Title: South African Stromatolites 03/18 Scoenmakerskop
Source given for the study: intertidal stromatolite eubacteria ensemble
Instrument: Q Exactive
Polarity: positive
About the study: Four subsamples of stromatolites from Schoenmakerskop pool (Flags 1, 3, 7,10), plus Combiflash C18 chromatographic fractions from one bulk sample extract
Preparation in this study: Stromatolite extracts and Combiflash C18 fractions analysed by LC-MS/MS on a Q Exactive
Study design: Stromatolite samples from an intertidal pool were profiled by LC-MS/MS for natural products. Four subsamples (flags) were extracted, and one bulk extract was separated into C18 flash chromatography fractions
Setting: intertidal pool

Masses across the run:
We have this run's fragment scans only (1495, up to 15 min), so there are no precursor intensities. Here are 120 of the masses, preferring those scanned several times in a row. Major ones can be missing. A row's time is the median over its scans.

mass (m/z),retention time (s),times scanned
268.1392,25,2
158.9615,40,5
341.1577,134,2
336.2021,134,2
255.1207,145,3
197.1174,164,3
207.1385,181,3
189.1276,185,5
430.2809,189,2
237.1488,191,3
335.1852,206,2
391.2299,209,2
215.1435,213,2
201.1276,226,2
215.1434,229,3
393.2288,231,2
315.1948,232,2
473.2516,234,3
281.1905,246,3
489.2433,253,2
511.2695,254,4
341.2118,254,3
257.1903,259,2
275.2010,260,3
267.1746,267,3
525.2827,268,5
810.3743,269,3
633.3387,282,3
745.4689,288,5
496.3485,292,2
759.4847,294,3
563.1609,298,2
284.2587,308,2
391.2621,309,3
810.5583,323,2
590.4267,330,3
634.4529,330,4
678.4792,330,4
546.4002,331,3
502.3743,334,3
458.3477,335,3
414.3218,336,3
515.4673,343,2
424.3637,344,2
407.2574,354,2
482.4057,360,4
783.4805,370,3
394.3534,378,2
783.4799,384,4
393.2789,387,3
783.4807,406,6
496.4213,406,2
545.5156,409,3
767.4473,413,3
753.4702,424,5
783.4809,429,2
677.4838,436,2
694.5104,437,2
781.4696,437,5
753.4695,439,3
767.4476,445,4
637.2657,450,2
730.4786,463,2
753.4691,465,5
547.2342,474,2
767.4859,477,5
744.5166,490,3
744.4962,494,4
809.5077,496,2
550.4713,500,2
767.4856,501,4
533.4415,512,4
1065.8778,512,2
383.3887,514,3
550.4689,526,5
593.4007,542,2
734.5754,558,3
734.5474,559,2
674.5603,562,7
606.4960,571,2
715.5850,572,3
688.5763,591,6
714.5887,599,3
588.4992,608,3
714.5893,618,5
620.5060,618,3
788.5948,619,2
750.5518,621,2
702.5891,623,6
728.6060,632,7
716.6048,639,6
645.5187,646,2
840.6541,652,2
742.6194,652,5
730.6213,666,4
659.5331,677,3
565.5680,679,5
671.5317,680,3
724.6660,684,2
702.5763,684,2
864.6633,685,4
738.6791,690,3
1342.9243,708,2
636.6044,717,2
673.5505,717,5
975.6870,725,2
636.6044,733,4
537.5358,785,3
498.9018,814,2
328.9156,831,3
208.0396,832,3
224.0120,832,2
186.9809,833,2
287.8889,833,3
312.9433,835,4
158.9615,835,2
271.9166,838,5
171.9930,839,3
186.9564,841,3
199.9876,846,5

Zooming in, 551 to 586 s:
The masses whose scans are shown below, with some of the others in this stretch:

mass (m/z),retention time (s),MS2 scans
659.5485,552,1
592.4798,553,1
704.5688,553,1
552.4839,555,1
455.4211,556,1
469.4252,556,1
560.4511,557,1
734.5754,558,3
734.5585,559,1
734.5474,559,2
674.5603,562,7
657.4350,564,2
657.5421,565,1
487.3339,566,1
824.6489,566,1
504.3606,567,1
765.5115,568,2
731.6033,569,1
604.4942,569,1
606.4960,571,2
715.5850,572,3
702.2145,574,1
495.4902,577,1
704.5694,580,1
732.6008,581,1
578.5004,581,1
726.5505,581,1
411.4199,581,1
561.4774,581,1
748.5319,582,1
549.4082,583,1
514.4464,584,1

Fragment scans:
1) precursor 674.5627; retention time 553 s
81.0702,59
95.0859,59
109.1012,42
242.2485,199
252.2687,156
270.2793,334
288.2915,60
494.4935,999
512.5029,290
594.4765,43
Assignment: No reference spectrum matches. No confident formula. By mass alone: 95.0859 C7H11+, 81.0702 C6H9+.

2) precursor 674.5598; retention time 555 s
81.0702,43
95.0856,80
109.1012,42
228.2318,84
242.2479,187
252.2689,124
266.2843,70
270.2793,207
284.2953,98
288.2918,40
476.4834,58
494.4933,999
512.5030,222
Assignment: Likely formula C38H75NO8 ([M+H]+, ion C38H76NO8+).
Assigned peaks:
- m/z 512.5030 C32H66NO3+
- m/z 494.4933 C32H64NO2+
- m/z 476.4834 C32H62NO+
- m/z 284.2953 C18H38NO+
- m/z 270.2793 C17H36NO+
- m/z 266.2843 C18H36N+
- m/z 252.2689 C17H34N+
- m/z 242.2479 C15H32NO+
- m/z 228.2318 C14H30NO+
- m/z 109.1012 C8H13+
- m/z 95.0856 C7H11+
- m/z 81.0702 C6H9+

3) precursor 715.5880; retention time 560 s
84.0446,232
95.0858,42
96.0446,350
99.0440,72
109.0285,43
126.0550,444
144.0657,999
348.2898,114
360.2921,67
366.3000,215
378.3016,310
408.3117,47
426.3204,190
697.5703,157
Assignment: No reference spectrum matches. No confident formula. By mass alone: 144.0657 C6H10NO3+, 126.0550 C6H8NO2+, 99.0440 C5H7O2+, 96.0446 C5H6NO+, 84.0446 C4H6NO+.

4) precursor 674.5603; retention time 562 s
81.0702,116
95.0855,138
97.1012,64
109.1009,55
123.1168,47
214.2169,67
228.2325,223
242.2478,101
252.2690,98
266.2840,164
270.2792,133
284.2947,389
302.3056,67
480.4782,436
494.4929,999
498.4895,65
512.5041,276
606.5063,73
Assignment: Likely the lipid HexCer 32:0;O2 (C38H75NO8, [M+H]+).
Assigned peaks:
- m/z 512.5041 C32H66NO3+
- m/z 498.4895 C31H64NO3+
- m/z 494.4929 C32H64NO2+
- m/z 480.4782 C31H62NO2+
- m/z 302.3056 C18H40NO2+
- m/z 284.2947 C18H38NO+
- m/z 270.2792 C17H36NO+
- m/z 266.2840 C18H36N+
- m/z 252.2690 C17H34N+
- m/z 242.2478 C15H32NO+
- m/z 228.2325 C14H30NO+
- m/z 214.2169 C13H28NO+
- m/z 123.1168 C9H15+
- m/z 109.1009 C8H13+
- m/z 97.1012 C7H13+
- m/z 95.0855 C7H11+
- m/z 81.0702 C6H9+

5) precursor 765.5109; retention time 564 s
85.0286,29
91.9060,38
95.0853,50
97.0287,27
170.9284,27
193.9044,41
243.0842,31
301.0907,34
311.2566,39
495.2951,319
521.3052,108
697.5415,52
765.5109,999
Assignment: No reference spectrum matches. No confident formula. By mass alone: 97.0287 C5H5O2+, 95.0853 C7H11+, 85.0286 C4H5O2+.

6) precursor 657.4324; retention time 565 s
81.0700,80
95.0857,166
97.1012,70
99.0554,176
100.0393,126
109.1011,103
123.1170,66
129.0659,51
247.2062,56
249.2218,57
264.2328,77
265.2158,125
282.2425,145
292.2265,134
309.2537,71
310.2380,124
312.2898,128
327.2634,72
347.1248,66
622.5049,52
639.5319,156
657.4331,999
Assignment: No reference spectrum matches. No confident formula. By mass alone: 129.0659 C5H9N2O2+, 123.1170 C9H15+, 109.1011 C8H13+, 100.0393 C4H6NO2+, 99.0554 C4H7N2O+, 97.1012 C7H13+, 95.0857 C7H11+, 81.0700 C6H9+.

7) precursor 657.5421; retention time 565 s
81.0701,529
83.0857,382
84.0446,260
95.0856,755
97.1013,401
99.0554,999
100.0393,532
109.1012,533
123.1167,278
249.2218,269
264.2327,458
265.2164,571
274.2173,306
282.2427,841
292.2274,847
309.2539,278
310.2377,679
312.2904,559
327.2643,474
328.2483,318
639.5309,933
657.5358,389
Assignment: Likely formula C37H72N2O7 ([M+H]+, ion C37H73N2O7+).
Assigned peaks:
- m/z 657.5358 precursor
- m/z 639.5309 C37H71N2O6+ (H2O lost)
- m/z 328.2483 C18H34NO4+
- m/z 327.2643 C18H35N2O3+
- m/z 312.2904 C19H38NO2+
- m/z 310.2377 C18H32NO3+
- m/z 309.2539 C18H33N2O2+
- m/z 292.2274 C18H30NO2+
- m/z 282.2427 C17H32NO2+
- m/z 274.2173 C18H28NO+
- m/z 265.2164 C17H29O2+
- m/z 264.2327 C17H30NO+
- m/z 249.2218 C17H29O+
- m/z 123.1167 C9H15+
- m/z 109.1012 C8H13+
- m/z 100.0393 C4H6NO2+
- m/z 99.0554 C4H7N2O+
- m/z 97.1013 C7H13+
- m/z 95.0856 C7H11+
- m/z 84.0446 C4H6NO+
- m/z 83.0857 C6H11+
- m/z 81.0701 C6H9+

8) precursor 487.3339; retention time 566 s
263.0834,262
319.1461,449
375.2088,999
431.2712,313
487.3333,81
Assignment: Likely formula C30H47O3P ([M+H]+, ion C30H48O3P+).
Possible structures for C30H47O3P [M+H]+ (probability):
- CCP(=O)(Oc1ccc(C(C)(C)C)cc1C(C)(C)C)Oc1ccc(C(C)(C)C)cc1C(C)(C)C (in silico) 8%
- bis(2,4-ditert-butyl-6-methylphenyl) hydrogen phosphite, Cc1cc(C(C)(C)C)cc(C(C)(C)C)c1OP(O)Oc1c(C)cc(C(C)(C)C)cc1C(C)(C)C 6%
- bis(2,4-ditert-butylphenyl) ethyl phosphite, CCOP(Oc1ccc(C(C)(C)C)cc1C(C)(C)C)Oc1ccc(C(C)(C)C)cc1C(C)(C)C 4%
- bis(2,6-ditert-butyl-4-methylphenyl) hydrogen phosphite, Cc1cc(C(C)(C)C)c(OP(O)Oc2c(C(C)(C)C)cc(C)cc2C(C)(C)C)c(C(C)(C)C)c1 4%
- not listed 78%
Assigned peaks:
- m/z 487.3333 precursor
- m/z 431.2712 C26H40O3P+ (C4H8 lost)
- m/z 375.2088 C22H32O3P+
- m/z 319.1461 C18H24O3P+
- m/z 263.0834 C14H16O3P+

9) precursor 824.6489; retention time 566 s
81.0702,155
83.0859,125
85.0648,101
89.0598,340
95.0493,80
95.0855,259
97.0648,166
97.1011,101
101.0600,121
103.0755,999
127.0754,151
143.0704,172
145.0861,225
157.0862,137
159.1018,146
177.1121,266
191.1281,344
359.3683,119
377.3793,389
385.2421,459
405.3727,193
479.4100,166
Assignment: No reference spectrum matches. No confident formula. By mass alone: 159.1018 C8H15O3+, 157.0862 C8H13O3+, 145.0861 C7H13O3+, 143.0704 C7H11O3+, 127.0754 C7H11O2+, 103.0755 C5H11O2+, 101.0600 C5H9O2+, 97.1011 C7H13+, 97.0648 C6H9O+, 95.0855 C7H11+, 95.0493 C6H7O+, 89.0598 C4H9O2+, 85.0648 C5H9O+, 83.0859 C6H11+, 81.0702 C6H9+.

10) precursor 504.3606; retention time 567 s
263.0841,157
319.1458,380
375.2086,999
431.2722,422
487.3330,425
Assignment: Comes out with scan 8, and the two masses fit one molecule, C30H47O3P, as [M+H]+ there and [M+NH4]+ here. So this ion is probably C30H51NO3P+.
Assigned peaks:
- m/z 487.3330 C30H48O3P+ (NH3 lost)
- m/z 431.2722 C26H40O3P+ (C4H11N lost)
- m/z 375.2086 C22H32O3P+
- m/z 319.1458 C18H24O3P+
- m/z 263.0841 C14H16O3P+

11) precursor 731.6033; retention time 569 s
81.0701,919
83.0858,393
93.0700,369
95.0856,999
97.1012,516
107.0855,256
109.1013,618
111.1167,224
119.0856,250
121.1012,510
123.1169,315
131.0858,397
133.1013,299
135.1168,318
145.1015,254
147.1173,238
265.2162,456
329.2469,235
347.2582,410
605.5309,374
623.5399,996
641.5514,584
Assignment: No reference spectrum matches. No confident formula. By mass alone: 147.1173 C11H15+, 145.1015 C11H13+, 135.1168 C10H15+, 133.1013 C10H13+, 131.0858 C10H11+, 123.1169 C9H15+, 121.1012 C9H13+, 119.0856 C9H11+, 111.1167 C8H15+, 109.1013 C8H13+, 107.0855 C8H11+, 97.1012 C7H13+, 95.0856 C7H11+, 93.0700 C7H9+, 83.0858 C6H11+, 81.0701 C6H9+.

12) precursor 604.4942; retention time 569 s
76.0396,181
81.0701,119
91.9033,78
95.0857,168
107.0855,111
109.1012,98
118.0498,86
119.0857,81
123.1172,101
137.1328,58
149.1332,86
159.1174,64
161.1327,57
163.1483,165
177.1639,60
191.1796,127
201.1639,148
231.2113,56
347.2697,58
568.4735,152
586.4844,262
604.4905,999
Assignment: Composition C37H66NO5+; not identified further.
Assigned peaks:
- m/z 604.4905 precursor
- m/z 586.4844 C37H64NO4+ (H2O lost)
- m/z 568.4735 C37H62NO3+ (2 H2O lost)
- m/z 231.2113 C17H27+
- m/z 201.1639 C15H21+
- m/z 191.1796 C14H23+
- m/z 177.1639 C13H21+
- m/z 163.1483 C12H19+
- m/z 161.1327 C12H17+
- m/z 159.1174 C12H15+
- m/z 149.1332 C11H17+
- m/z 137.1328 C10H17+
- m/z 123.1172 C9H15+
- m/z 119.0857 C9H11+
- m/z 118.0498 C4H8NO3+
- m/z 109.1012 C8H13+
- m/z 107.0855 C8H11+
- m/z 95.0857 C7H11+
- m/z 81.0701 C6H9+
- m/z 76.0396 C2H6NO2+

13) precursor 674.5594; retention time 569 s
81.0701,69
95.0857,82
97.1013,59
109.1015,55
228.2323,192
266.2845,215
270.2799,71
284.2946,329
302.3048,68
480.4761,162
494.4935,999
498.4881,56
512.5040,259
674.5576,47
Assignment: Likely the lipid HexCer 32:0;O2 (C38H75NO8, [M+H]+).
Assigned peaks:
- m/z 674.5576 precursor
- m/z 512.5040 C32H66NO3+
- m/z 498.4881 C31H64NO3+
- m/z 494.4935 C32H64NO2+
- m/z 480.4761 C31H62NO2+
- m/z 302.3048 C18H40NO2+
- m/z 284.2946 C18H38NO+
- m/z 270.2799 C17H36NO+
- m/z 266.2845 C18H36N+
- m/z 228.2323 C14H30NO+
- m/z 109.1015 C8H13+
- m/z 97.1013 C7H13+
- m/z 95.0857 C7H11+
- m/z 81.0701 C6H9+

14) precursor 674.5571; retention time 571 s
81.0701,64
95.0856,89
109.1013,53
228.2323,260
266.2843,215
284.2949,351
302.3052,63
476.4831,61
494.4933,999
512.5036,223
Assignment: Composition C38H76NO8+; not identified further.
Assigned peaks:
- m/z 512.5036 C32H66NO3+
- m/z 494.4933 C32H64NO2+
- m/z 476.4831 C32H62NO+
- m/z 302.3052 C18H40NO2+
- m/z 284.2949 C18H38NO+
- m/z 266.2843 C18H36N+
- m/z 228.2323 C14H30NO+
- m/z 109.1013 C8H13+
- m/z 95.0856 C7H11+
- m/z 81.0701 C6H9+

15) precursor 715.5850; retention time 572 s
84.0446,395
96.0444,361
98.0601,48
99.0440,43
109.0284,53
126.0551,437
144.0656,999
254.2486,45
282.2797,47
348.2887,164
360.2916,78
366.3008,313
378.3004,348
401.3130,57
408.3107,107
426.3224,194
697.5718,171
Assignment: Ion formula probably C40H79N2O8+. This ion alone may not settle the call.
Assigned peaks:
- m/z 697.5718 C40H77N2O7+ (H2O lost)
- m/z 426.3224 C24H44NO5+
- m/z 378.3004 C23H40NO3+
- m/z 366.3008 C22H40NO3+
- m/z 348.2887 C22H38NO2+
- m/z 282.2797 C18H36NO+
- m/z 254.2486 C16H32NO+
- m/z 144.0656 C6H10NO3+
- m/z 126.0551 C6H8NO2+
- m/z 109.0284 C6H5O2+
- m/z 99.0440 C5H7O2+
- m/z 98.0601 C5H8NO+
- m/z 96.0444 C5H6NO+
- m/z 84.0446 C4H6NO+

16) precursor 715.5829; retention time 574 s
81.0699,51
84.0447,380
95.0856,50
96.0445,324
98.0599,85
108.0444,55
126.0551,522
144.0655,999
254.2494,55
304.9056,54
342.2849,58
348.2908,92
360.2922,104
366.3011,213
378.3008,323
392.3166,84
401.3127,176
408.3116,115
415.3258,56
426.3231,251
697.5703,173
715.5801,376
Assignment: Tentatively the lipid HexCer 32:0;O2 (C38H75NO8, [M+CH3CN+H]+). This ion alone may not settle the call.
Assigned peaks:
- m/z 715.5801 precursor
- m/z 426.3231 C24H44NO5+
- m/z 392.3166 C24H42NO3+
- m/z 378.3008 C23H40NO3+
- m/z 366.3011 C22H40NO3+
- m/z 348.2908 C22H38NO2+
- m/z 144.0655 C6H10NO3+
- m/z 126.0551 C6H8NO2+
- m/z 108.0444 C6H6NO+
- m/z 98.0599 C5H8NO+
- m/z 96.0445 C5H6NO+
- m/z 95.0856 C7H11+
- m/z 84.0447 C4H6NO+
- m/z 81.0699 C6H9+

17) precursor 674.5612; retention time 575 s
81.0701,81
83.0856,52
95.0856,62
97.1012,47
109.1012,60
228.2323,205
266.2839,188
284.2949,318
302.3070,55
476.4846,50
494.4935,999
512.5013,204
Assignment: Likely the lipid HexCer 32:0;O2 (C38H75NO8, [M+H]+).
Assigned peaks:
- m/z 494.4935 C32H64NO2+
- m/z 476.4846 C32H62NO+
- m/z 284.2949 C18H38NO+
- m/z 266.2839 C18H36N+
- m/z 228.2323 C14H30NO+
- m/z 109.1012 C8H13+
- m/z 97.1012 C7H13+
- m/z 95.0856 C7H11+
- m/z 83.0856 C6H11+
- m/z 81.0701 C6H9+

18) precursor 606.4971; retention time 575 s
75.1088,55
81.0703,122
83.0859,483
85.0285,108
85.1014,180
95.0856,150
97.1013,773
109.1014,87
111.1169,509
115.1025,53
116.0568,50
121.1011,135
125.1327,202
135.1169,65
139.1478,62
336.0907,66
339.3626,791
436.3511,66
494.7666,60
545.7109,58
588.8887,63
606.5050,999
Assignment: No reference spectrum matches. No confident formula. By mass alone: 139.1478 C10H19+, 135.1169 C10H15+, 125.1327 C9H17+, 121.1011 C9H13+, 111.1169 C8H15+, 109.1014 C8H13+, 97.1013 C7H13+, 95.0856 C7H11+, 85.1014 C6H13+, 85.0285 C4H5O2+, 83.0859 C6H11+, 81.0703 C6H9+.

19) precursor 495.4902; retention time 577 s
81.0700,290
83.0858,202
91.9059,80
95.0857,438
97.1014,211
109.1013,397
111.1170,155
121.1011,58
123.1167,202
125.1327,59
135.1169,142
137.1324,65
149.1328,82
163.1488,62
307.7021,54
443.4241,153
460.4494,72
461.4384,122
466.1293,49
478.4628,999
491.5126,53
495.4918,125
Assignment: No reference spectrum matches. Tentative formulas, best first: C31H63N2O2+ 0.90. Top candidate: [M+H]+ of C31H62N2O2. Assuming C31H63N2O2+: fragment formulas: 478.4628 C31H60NO2+, 163.1488 C12H19+, 149.1328 C11H17+, 137.1324 C10H17+, 135.1169 C10H15+, 125.1327 C9H17+, 123.1167 C9H15+, 121.1011 C9H13+, 111.1170 C8H15+, 109.1013 C8H13+, 97.1014 C7H13+, 95.0857 C7H11+, 83.0858 C6H11+, 81.0700 C6H9+. Mass differences fit NH3 to 478.4628.

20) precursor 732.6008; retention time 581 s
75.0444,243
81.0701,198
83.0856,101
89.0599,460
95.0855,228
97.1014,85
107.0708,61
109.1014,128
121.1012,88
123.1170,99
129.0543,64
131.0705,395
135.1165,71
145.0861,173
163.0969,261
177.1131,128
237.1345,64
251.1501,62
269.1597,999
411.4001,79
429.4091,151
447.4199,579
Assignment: Ion formula probably C41H82NO9+. A better scan would help confirm this.
Assigned peaks:
- m/z 269.1597 C11H25O7+
- m/z 251.1501 C11H23O6+
- m/z 163.0969 C7H15O4+
- m/z 145.0861 C7H13O3+
- m/z 135.1165 C10H15+
- m/z 131.0705 C6H11O3+
- m/z 129.0543 C6H9O3+
- m/z 123.1170 C9H15+
- m/z 121.1012 C9H13+
- m/z 109.1014 C8H13+
- m/z 107.0708 C4H11O3+
- m/z 97.1014 C7H13+
- m/z 95.0855 C7H11+
- m/z 83.0856 C6H11+
- m/z 81.0701 C6H9+
- m/z 75.0444 C3H7O2+

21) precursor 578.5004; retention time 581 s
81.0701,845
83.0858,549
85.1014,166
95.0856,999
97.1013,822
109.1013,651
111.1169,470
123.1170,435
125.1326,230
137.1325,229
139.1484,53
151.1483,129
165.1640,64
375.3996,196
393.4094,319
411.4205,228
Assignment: Ion formula probably C32H68NO7+.
Assigned peaks:
- m/z 411.4205 C27H55O2+
- m/z 165.1640 C12H21+
- m/z 151.1483 C11H19+
- m/z 139.1484 C10H19+
- m/z 137.1325 C10H17+
- m/z 125.1326 C9H17+
- m/z 123.1170 C9H15+
- m/z 111.1169 C8H15+
- m/z 109.1013 C8H13+
- m/z 97.1013 C7H13+
- m/z 95.0856 C7H11+
- m/z 85.1014 C6H13+
- m/z 83.0858 C6H11+
- m/z 81.0701 C6H9+

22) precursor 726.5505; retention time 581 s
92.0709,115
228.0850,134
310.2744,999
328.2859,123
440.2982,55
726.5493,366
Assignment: Ion formula probably C41H76NO9+.
Assigned peaks:
- m/z 726.5493 precursor
- m/z 328.2859 C19H38NO3+
- m/z 310.2744 C19H36NO2+
- m/z 92.0709 C3H10NO2+

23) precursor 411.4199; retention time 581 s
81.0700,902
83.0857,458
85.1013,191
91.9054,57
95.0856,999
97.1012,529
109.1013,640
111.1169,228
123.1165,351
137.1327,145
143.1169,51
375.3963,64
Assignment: Composition C27H55O2+; not identified further.
Assigned peaks:
- m/z 137.1327 C10H17+
- m/z 123.1165 C9H15+
- m/z 111.1169 C8H15+
- m/z 109.1013 C8H13+
- m/z 97.1012 C7H13+
- m/z 95.0856 C7H11+
- m/z 85.1013 C6H13+
- m/z 83.0857 C6H11+
- m/z 81.0700 C6H9+

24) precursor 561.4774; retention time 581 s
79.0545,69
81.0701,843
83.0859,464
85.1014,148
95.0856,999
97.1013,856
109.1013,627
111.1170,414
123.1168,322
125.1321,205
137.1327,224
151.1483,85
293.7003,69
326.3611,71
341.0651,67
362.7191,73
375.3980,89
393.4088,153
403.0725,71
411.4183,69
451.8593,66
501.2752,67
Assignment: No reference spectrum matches. Tentative formulas, best first: C38H61N2O+ 0.28. By mass alone: 151.1483 C11H19+, 137.1327 C10H17+, 125.1321 C9H17+, 123.1168 C9H15+, 111.1170 C8H15+, 109.1013 C8H13+, 97.1013 C7H13+, 95.0856 C7H11+, 85.1014 C6H13+, 83.0859 C6H11+, 81.0701 C6H9+, 79.0545 C6H7+.

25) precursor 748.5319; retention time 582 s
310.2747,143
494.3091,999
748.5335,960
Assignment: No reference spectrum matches. Tentative formulas, best first: C41H75NNaO9+ 0.14.

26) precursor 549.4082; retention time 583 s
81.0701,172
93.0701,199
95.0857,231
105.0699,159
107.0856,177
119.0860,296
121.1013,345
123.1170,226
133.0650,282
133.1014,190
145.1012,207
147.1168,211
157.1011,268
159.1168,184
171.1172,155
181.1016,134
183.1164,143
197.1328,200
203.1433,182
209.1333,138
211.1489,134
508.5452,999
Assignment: Likely formula C40H52O ([M+H]+, ion C40H53O+). Likely class: Prenol lipids.
Assigned peaks:
- m/z 211.1489 C16H19+
- m/z 209.1333 C16H17+
- m/z 203.1433 C14H19O+
- m/z 197.1328 C15H17+
- m/z 183.1164 C14H15+
- m/z 181.1016 C14H13+
- m/z 171.1172 C13H15+
- m/z 159.1168 C12H15+
- m/z 157.1011 C12H13+
- m/z 147.1168 C11H15+
- m/z 145.1012 C11H13+
- m/z 133.1014 C10H13+
- m/z 133.0650 C9H9O+
- m/z 123.1170 C9H15+
- m/z 121.1013 C9H13+
- m/z 119.0860 C9H11+
- m/z 107.0856 C8H11+
- m/z 105.0699 C8H9+
- m/z 95.0857 C7H11+
- m/z 93.0701 C7H9+
- m/z 81.0701 C6H9+

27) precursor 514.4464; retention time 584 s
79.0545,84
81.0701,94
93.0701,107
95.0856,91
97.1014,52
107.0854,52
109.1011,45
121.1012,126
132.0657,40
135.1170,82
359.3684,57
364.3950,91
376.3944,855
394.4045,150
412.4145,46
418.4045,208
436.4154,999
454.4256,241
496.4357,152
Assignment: Likely formula C30H59NO5 ([M+H]+, ion C30H60NO5+).
Assigned peaks:
- m/z 496.4357 C30H58NO4+ (H2O lost)
- m/z 454.4256 C28H56NO3+ (C2H4O2 lost)
- m/z 436.4154 C28H54NO2+ (C2H6O3 lost)
- m/z 418.4045 C28H52NO+
- m/z 412.4145 C26H54NO2+
- m/z 394.4045 C26H52NO+
- m/z 376.3944 C26H50N+
- m/z 364.3950 C25H50N+
- m/z 135.1170 C10H15+
- m/z 132.0657 C5H10NO3+
- m/z 121.1012 C9H13+
- m/z 109.1011 C8H13+
- m/z 107.0854 C8H11+
- m/z 97.1014 C7H13+
- m/z 95.0856 C7H11+
- m/z 93.0701 C7H9+
- m/z 81.0701 C6H9+
- m/z 79.0545 C6H7+

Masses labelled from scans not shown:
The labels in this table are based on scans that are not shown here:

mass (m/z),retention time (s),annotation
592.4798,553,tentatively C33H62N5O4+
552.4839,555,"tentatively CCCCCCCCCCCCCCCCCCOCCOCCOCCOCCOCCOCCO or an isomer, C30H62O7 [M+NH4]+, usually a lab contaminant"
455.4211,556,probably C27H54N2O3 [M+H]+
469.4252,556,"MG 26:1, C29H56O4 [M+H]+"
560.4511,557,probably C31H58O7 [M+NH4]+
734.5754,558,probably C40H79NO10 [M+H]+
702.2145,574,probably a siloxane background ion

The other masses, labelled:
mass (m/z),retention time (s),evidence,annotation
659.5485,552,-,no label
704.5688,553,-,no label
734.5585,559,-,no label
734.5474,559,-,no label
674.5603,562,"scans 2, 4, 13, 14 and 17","likely HexCer 32:0;O2, C38H75NO8 [M+H]+"
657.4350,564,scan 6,no label
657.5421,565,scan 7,probably C37H72N2O7 [M+H]+
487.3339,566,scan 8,probably C30H47O3P [M+H]+
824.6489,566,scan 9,no label
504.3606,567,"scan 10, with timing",probably [M+NH4]+ of the molecule that gives 487.3339 (C30H47O3P)
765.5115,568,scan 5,no label
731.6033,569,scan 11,no label
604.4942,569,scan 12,C37H66NO5+
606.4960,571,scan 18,no label
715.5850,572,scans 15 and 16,"tentatively HexCer 32:0;O2, C38H75NO8 [M+CH3CN+H]+"
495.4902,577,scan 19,no label
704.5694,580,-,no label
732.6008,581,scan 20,tentatively C41H82NO9+
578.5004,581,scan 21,tentatively C32H68NO7+
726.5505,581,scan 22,tentatively C41H76NO9+
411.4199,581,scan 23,C27H55O2+
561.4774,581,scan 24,no label
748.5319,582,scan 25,no label
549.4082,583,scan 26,probably C40H52O [M+H]+
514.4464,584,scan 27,probably C30H59NO5 [M+H]+

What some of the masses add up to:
- At 566 s, 2 masses probably come from one molecule, C30H47O3P: 487.3339 [M+H]+ and 504.3606 [M+NH4]+.